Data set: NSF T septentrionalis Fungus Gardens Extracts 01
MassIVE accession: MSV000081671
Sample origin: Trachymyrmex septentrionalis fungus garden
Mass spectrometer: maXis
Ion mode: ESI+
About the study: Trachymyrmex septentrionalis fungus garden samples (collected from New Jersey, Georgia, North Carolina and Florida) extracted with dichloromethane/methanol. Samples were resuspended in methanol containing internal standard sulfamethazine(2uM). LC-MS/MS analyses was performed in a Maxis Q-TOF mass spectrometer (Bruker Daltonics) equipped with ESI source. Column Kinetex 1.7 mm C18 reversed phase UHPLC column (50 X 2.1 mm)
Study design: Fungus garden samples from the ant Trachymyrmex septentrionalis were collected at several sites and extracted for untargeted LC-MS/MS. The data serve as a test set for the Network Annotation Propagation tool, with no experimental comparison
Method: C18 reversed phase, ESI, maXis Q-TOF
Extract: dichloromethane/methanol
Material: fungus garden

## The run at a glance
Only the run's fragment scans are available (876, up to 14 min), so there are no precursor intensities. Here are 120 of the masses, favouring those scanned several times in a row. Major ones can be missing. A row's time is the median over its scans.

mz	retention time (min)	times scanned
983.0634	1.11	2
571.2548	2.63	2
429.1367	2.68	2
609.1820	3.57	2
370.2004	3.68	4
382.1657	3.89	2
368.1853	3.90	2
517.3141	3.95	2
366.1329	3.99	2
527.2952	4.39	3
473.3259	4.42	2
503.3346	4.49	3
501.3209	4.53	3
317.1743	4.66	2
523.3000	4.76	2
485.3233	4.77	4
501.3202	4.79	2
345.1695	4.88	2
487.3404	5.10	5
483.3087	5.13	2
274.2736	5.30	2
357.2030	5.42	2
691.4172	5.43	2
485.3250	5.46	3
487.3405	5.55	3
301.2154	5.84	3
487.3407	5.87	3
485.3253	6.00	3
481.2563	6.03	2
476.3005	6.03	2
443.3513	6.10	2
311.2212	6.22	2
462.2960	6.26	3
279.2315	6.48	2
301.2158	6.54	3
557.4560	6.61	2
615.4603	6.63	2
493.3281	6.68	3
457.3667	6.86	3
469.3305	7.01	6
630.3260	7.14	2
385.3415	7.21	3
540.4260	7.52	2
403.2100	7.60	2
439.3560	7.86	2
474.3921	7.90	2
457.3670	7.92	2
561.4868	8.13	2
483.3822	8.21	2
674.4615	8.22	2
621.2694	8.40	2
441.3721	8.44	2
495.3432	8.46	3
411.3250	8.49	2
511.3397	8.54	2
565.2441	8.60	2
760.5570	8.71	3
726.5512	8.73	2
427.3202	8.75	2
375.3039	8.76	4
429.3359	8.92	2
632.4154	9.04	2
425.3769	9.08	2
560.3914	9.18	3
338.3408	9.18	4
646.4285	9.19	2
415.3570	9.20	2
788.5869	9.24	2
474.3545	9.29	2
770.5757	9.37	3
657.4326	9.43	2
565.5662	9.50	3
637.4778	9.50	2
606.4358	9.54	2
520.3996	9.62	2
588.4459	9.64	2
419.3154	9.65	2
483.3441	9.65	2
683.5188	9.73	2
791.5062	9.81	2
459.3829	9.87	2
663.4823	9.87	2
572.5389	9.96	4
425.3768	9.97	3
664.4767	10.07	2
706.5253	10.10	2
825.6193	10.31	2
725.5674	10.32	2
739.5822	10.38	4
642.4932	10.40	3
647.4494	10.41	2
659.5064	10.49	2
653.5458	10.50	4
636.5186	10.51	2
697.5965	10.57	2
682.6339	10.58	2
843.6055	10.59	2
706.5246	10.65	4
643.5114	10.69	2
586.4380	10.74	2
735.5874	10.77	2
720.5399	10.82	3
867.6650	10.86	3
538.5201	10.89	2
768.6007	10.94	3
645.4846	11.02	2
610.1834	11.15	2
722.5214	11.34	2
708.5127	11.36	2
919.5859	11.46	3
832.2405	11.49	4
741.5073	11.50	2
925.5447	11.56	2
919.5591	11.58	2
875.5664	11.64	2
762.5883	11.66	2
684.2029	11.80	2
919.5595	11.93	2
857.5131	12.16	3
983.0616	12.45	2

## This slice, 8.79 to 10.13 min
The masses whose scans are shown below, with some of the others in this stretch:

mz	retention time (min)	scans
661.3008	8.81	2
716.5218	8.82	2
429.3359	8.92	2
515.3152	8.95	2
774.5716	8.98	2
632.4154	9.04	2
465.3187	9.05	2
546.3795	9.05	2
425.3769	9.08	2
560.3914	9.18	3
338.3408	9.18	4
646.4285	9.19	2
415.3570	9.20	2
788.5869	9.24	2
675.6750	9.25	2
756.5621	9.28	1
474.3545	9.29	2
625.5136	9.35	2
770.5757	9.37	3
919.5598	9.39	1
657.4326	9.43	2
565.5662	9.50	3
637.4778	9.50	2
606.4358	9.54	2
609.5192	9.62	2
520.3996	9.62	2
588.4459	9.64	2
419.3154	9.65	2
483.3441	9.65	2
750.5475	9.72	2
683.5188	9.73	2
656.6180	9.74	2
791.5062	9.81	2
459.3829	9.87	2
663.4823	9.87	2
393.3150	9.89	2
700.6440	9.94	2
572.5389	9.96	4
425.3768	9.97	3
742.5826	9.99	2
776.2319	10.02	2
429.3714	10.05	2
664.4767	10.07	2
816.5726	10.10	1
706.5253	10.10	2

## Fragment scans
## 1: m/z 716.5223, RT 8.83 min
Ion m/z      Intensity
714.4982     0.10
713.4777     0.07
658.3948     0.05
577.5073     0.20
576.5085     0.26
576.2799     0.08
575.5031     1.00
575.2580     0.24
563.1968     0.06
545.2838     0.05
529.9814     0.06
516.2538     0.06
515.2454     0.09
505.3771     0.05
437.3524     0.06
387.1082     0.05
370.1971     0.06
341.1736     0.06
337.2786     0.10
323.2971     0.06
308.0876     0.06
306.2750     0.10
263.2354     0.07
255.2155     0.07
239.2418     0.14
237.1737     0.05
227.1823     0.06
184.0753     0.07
Ion formula C39H75NO8P+; adduct and structure open. Estimated probability 1.00. Likely class: Glycerophospholipids.
Fragment ions:
m/z 184.0753 C12H10NO+
m/z 308.0876 C11H19NO7P+
m/z 370.1971 C15H33NO7P+
m/z 575.5031 C37H67O4+

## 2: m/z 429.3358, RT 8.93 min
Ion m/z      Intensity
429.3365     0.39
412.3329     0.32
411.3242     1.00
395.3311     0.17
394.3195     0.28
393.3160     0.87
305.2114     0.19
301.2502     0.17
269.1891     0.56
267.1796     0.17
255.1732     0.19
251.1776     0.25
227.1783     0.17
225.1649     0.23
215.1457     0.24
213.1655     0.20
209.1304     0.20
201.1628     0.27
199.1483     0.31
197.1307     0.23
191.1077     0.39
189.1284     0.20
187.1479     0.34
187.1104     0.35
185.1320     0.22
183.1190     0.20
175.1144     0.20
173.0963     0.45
Ion formula C28H45O3+; adduct and structure open. Estimated probability 1.00.
Fragment ions:
m/z 173.0963 C12H13O+
m/z 185.1320 C14H17+
m/z 187.1479 C14H19+
m/z 199.1483 C15H19+
m/z 201.1628 C15H21+
m/z 227.1783 C17H23+
m/z 255.1732 C18H23O+
m/z 269.1891 C19H25O+
m/z 305.2114 C19H29O3+
m/z 393.3160 C28H41O+ (loss of 2 H2O)
m/z 411.3242 C28H43O2+ (loss of H2O)
m/z 412.3329 C28H44O2+•
m/z 429.3365 C28H45O3+ (precursor)

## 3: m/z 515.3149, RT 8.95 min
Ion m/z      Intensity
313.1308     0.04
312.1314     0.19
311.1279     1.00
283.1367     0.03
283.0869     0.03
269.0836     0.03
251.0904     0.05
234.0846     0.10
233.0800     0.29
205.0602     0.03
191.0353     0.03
Candidate ion formulas, none certain: C26H47N2O6S+ 0.31.

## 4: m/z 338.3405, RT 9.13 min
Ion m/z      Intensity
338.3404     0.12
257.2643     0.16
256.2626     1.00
Ion formula C22H44NO+; adduct and structure open. Estimated probability 0.91.
Fragment ions:
m/z 256.2626 C16H34NO+ (loss of C6H10)
m/z 338.3404 C22H44NO+ (precursor)
Structure candidates for C22H43NO [M+H]+, most likely first:
N-cyclohexylhexadecanamide, CCCCCCCCCCCCCCCC(=O)NC1CCCCC1 (0.18)
other (0.82)

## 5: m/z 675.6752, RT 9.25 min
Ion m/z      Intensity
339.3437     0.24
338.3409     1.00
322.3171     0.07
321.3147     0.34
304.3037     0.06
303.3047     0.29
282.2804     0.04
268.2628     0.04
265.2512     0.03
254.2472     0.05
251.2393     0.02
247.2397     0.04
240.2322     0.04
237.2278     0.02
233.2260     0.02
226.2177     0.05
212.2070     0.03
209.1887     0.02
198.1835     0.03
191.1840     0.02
Ion formula C44H87N2O2+; adduct and structure open. Estimated probability 1.00.
Fragment ions:
m/z 254.2472 C16H32NO+
m/z 303.3047 C22H39+
m/z 321.3147 C22H41O+
m/z 338.3409 C22H44NO+

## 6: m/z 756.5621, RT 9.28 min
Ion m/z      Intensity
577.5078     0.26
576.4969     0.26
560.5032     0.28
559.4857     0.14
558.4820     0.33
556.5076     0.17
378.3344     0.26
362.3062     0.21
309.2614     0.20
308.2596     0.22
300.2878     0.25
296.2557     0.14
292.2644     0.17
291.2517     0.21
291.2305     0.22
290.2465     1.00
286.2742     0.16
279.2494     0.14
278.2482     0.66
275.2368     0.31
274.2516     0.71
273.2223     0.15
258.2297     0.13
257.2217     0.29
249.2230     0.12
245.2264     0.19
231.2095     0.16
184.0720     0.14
Tentatively the lipid HexCer 36:3;O4 (C42H77NO10, [M+H]+). Estimated probability 0.57.
Fragment ions:
m/z 231.2095 C17H27+
m/z 245.2264 C18H29+
m/z 273.2223 C19H29O+
m/z 274.2516 C19H32N+
m/z 275.2368 C19H31O+
m/z 278.2482 C18H32NO+
m/z 286.2742 C17H36NO2+
m/z 290.2465 C19H32NO+
m/z 291.2305 C19H31O2+
m/z 292.2644 C19H34NO+
m/z 308.2596 C19H34NO2+
m/z 362.3062 C23H40NO2+
m/z 556.5076 C37H66NO2+
m/z 560.5032 C36H66NO3+
m/z 576.4969 C36H66NO4+
m/z 577.5078 C36H67NO4+•

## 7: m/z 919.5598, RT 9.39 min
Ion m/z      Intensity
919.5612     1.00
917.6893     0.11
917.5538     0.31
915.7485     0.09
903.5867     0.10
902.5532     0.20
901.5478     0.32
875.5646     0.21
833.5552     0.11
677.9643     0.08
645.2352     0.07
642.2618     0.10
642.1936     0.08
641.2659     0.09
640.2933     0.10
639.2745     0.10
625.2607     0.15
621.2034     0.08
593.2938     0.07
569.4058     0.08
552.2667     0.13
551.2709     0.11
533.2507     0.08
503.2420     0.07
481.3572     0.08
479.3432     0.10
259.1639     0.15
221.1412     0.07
Tentative composition C55H75N4O8+. This ion alone may not settle the call. Estimated probability 0.52.
Fragment ions:
m/z 259.1639 C12H23N2O4+
m/z 552.2667 C39H36O3+•
m/z 593.2938 C32H41N4O7+
m/z 833.5552 C52H73N4O5+ (loss of C3H2O3)
m/z 875.5646 C54H75N4O6+ (loss of CO2)
m/z 901.5478 C55H73N4O7+ (loss of H2O)
m/z 902.5532 C55H74N4O7+•
m/z 919.5612 C55H75N4O8+ (precursor)

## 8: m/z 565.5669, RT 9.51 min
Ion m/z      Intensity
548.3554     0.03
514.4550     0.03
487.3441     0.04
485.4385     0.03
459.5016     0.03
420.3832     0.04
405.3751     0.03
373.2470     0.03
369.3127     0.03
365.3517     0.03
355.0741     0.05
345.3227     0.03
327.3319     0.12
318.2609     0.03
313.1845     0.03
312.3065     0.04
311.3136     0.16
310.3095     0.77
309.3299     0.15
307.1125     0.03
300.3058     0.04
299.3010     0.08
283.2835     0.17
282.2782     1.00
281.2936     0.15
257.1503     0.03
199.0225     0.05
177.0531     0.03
Likely formula C36H72N2O2 ([M+H]+, ion C36H73N2O2+). Estimated probability 0.92.
Fragment ions:
m/z 281.2936 C18H37N2+
m/z 282.2782 C18H36NO+
m/z 310.3095 C20H40NO+
Structure candidates for C36H72N2O2 [M+H]+, most likely first:
N-[2-(hexadecanoylamino)ethyl]octadecanamide, CCCCCCCCCCCCCCCCCC(=O)NCCNC(=O)CCCCCCCCCCCCCCC (0.60)
other (0.40)

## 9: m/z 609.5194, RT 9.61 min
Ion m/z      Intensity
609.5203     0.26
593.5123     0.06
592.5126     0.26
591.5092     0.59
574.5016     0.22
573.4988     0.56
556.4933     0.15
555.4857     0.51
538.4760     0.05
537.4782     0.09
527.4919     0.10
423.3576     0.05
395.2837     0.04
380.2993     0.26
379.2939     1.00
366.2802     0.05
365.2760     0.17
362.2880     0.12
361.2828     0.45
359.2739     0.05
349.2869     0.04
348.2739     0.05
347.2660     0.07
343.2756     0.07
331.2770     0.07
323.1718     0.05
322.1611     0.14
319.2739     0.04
Formula only (level 4): C36H68N2O5, [M+H]+.
Fragment ions:
m/z 319.2739 C20H35N2O+
m/z 348.2739 C18H38NO5+
m/z 379.2939 C22H39N2O3+
m/z 423.3576 C25H47N2O3+
m/z 527.4919 C35H63N2O+
m/z 537.4782 C36H61N2O+
m/z 556.4933 C33H66NO5+ (loss of C3H3N)
m/z 573.4988 C36H65N2O3+ (loss of 2 H2O)
m/z 591.5092 C36H67N2O4+ (loss of H2O)
m/z 609.5203 C36H69N2O5+ (precursor)

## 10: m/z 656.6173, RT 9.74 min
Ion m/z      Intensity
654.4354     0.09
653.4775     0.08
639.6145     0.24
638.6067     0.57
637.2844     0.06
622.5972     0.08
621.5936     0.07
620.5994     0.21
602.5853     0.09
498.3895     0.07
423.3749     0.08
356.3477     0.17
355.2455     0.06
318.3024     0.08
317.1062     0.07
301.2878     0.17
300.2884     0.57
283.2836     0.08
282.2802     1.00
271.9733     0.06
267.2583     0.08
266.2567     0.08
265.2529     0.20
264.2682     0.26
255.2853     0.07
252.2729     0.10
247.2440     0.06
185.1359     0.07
Likely formula C40H81NO5 ([M+H]+, ion C40H82NO5+). Estimated probability 0.91. Likely class: Sphingolipids.
Fragment ions:
m/z 264.2682 C18H34N+
m/z 265.2529 C18H33O+
m/z 282.2802 C18H36NO+
m/z 300.2884 C18H38NO2+
m/z 301.2878 C22H37+
m/z 602.5853 C40H76NO2+ (loss of 3 H2O)
m/z 620.5994 C40H78NO3+ (loss of 2 H2O)
m/z 638.6067 C40H80NO4+ (loss of H2O)

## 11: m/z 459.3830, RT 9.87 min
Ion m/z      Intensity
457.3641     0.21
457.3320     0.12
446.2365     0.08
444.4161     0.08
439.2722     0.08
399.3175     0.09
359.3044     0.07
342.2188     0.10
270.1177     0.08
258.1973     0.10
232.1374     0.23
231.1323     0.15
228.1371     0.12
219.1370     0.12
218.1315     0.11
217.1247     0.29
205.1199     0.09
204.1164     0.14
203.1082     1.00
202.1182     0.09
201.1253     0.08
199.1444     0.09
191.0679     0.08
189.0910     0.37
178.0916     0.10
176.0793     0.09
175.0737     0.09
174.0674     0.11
Tentative composition C30H51O3+.

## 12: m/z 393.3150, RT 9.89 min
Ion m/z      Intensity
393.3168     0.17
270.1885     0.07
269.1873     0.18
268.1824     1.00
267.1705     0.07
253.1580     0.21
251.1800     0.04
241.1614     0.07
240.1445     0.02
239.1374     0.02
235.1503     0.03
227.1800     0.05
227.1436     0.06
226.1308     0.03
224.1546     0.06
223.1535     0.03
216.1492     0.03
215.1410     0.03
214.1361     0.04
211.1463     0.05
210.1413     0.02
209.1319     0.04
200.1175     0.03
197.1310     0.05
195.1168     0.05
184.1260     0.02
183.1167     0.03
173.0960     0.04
Likely formula C28H40O ([M+H]+, ion C28H41O+). A better scan would help confirm this. Estimated probability 0.79.
Fragment ions:
m/z 195.1168 C15H15+
m/z 209.1319 C16H17+
m/z 227.1436 C16H19O+
m/z 227.1800 C17H23+
m/z 253.1580 C18H21O+
m/z 268.1824 C19H24O+•
m/z 393.3168 C28H41O+ (precursor)
Structure candidates for C28H40O [M+H]+, most likely first:
Ergosta-4,6,8(14),22-tetraen-3-one, CC(C)C(C)C=CC(C)C1CCC2=C3C=CC4=CC(=O)CCC4(C)C3CCC21C (0.22)
C=C(C=CC(C)C1CCC2C3=CC=C4CCCCC4(C)C3CCC21C)C(C)C=O (0.05)
CC(C)C(C)C=CC(C)C1C=CC2C3=C(CCC21C)C1(C)CCC(=O)CC1=CC3 (in silico) (0.03)
other (0.70)

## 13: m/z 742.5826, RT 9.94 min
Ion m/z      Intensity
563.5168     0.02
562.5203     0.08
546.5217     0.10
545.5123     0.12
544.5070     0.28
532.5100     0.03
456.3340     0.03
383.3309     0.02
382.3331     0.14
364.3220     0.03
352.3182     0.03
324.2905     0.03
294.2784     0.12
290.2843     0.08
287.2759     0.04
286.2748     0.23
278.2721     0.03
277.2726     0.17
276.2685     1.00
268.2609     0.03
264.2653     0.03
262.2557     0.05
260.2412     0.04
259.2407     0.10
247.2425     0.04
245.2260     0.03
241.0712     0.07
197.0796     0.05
Likely formula C42H79NO9 ([M+H]+, ion C42H80NO9+). Estimated probability 0.88. Likely class: Sphingolipids.
Fragment ions:
m/z 241.0712 C11H13O6+
m/z 247.2425 C18H31+
m/z 259.2407 C19H31+
m/z 276.2685 C19H34N+
m/z 286.2748 C17H36NO2+
m/z 290.2843 C20H36N+
m/z 294.2784 C19H36NO+
m/z 544.5070 C36H66NO2+
m/z 546.5217 C36H68NO2+
m/z 562.5203 C36H68NO3+

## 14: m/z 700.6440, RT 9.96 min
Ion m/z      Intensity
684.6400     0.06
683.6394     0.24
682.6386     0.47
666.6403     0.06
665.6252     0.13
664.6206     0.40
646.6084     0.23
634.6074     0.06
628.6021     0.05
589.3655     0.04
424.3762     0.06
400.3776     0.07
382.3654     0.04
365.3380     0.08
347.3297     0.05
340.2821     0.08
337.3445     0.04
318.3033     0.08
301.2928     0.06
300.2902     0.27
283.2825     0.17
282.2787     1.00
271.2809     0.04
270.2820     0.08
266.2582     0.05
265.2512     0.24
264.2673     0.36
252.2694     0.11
Likely formula C42H85NO6 ([M+H]+, ion C42H86NO6+). Estimated probability 0.98. Likely class: Sphingolipids.
Fragment ions:
m/z 252.2694 C17H34N+
m/z 264.2673 C18H34N+
m/z 265.2512 C18H33O+
m/z 282.2787 C18H36NO+
m/z 300.2902 C18H38NO2+
m/z 347.3297 C24H43O+
m/z 400.3776 C24H50NO3+
m/z 628.6021 C42H78NO2+
m/z 664.6206 C42H82NO4+ (loss of 2 H2O)

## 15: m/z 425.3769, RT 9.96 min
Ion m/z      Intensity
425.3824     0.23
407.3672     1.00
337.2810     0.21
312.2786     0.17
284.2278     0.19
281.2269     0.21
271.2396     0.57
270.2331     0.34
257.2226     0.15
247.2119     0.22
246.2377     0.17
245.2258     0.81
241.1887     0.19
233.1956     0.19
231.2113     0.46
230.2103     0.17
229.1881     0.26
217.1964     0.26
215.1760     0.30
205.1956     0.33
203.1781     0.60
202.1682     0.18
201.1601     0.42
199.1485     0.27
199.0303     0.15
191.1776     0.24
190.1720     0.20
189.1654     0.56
Ion formula C30H49O+; adduct and structure open.

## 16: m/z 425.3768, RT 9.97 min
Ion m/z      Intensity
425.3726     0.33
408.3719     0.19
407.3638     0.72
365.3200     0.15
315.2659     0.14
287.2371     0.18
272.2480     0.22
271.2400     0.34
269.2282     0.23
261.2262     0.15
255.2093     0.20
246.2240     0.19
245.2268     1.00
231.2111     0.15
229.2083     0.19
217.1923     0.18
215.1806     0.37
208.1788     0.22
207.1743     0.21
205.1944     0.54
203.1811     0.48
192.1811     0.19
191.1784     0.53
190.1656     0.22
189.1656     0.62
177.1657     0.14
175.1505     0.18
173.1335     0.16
Ion formula C30H49O+; adduct and structure open. A better scan would help confirm this.

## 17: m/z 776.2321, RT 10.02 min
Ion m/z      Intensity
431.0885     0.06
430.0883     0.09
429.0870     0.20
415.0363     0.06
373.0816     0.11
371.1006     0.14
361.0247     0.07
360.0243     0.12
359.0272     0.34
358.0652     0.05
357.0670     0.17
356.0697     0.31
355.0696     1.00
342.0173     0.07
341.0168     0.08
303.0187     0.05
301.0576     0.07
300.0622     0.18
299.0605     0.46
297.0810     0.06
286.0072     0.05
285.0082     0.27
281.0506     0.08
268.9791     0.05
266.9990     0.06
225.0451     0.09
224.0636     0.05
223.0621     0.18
Likely siloxane background ion. Estimated probability 0.95.

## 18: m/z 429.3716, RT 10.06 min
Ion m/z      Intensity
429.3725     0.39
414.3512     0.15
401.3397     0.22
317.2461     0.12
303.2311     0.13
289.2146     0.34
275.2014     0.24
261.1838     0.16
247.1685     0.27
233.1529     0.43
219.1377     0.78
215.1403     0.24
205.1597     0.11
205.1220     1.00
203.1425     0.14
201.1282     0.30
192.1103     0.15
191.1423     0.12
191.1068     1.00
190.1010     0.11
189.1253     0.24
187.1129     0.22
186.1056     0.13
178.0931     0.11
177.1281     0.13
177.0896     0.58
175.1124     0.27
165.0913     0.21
Ion formula C29H49O2+; adduct and structure open. Estimated probability 0.91.
Fragment ions:
m/z 165.0913 C10H13O2+
m/z 175.1124 C12H15O+
m/z 177.1281 C12H17O+
m/z 191.1068 C12H15O2+
m/z 191.1423 C13H19O+
m/z 203.1425 C14H19O+
m/z 205.1220 C13H17O2+
m/z 219.1377 C14H19O2+
m/z 233.1529 C15H21O2+
m/z 247.1685 C16H23O2+
m/z 261.1838 C17H25O2+
m/z 275.2014 C18H27O2+
m/z 289.2146 C19H29O2+
m/z 303.2311 C20H31O2+
m/z 317.2461 C21H33O2+
m/z 401.3397 C27H45O2+ (loss of C2H4)
m/z 429.3725 C29H49O2+ (precursor)

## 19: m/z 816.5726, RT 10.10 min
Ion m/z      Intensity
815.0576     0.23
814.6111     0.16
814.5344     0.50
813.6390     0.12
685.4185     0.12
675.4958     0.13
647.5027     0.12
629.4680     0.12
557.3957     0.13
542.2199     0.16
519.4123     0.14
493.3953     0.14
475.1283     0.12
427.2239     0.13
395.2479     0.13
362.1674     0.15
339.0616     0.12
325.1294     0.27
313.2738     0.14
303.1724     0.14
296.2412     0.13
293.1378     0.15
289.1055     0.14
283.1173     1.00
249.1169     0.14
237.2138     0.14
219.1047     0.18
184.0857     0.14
Tentative composition C44H83NO10P+. This ion alone may not settle the call. Estimated probability 0.60.
Fragment ions:
m/z 219.1047 C16H13N+•
m/z 283.1173 C14H19O6+
m/z 293.1378 C16H21O5+
m/z 303.1724 C15H28O4P+
m/z 313.2738 C19H37O3+
m/z 325.1294 C16H21O7+
m/z 339.0616 C15H16O7P+
m/z 427.2239 C22H36O6P+
m/z 557.3957 C31H58O6P+
m/z 675.4958 C37H72O8P+

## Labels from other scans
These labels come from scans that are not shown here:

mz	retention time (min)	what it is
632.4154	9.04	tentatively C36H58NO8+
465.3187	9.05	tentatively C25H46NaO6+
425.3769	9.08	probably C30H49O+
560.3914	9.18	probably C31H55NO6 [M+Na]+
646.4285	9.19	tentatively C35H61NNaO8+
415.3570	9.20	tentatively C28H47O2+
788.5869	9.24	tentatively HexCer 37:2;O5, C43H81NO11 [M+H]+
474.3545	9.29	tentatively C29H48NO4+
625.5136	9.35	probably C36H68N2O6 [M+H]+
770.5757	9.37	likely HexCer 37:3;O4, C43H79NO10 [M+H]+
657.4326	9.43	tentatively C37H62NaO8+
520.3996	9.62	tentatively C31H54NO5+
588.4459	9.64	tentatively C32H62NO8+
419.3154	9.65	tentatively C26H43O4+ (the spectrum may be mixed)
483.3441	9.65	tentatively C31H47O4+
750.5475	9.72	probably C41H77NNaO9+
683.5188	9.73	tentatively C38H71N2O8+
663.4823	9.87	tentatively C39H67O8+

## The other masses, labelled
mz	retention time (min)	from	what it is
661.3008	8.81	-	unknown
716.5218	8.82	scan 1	C39H75NO8P+
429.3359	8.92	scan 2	C28H45O3+
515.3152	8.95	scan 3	unknown
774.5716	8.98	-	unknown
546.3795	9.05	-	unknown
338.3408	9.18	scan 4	C22H44NO+
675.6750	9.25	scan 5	C44H87N2O2+
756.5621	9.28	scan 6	tentatively HexCer 36:3;O4, C42H77NO10 [M+H]+
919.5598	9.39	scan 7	tentatively C55H75N4O8+
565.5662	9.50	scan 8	probably C36H72N2O2 [M+H]+
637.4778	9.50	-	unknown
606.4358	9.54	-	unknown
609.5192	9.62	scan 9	probably C36H68N2O5 [M+H]+
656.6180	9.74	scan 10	probably C40H81NO5 [M+H]+
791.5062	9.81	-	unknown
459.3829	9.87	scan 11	tentatively C30H51O3+
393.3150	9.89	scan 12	probably C28H40O [M+H]+
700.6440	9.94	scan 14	probably C42H85NO6 [M+H]+
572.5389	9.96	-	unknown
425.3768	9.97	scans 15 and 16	probably C30H49O+
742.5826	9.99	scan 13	probably C42H79NO9 [M+H]+
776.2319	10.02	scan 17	probably a siloxane background ion
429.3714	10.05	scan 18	C29H49O2+
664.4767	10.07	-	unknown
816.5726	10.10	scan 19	tentatively C44H83NO10P+
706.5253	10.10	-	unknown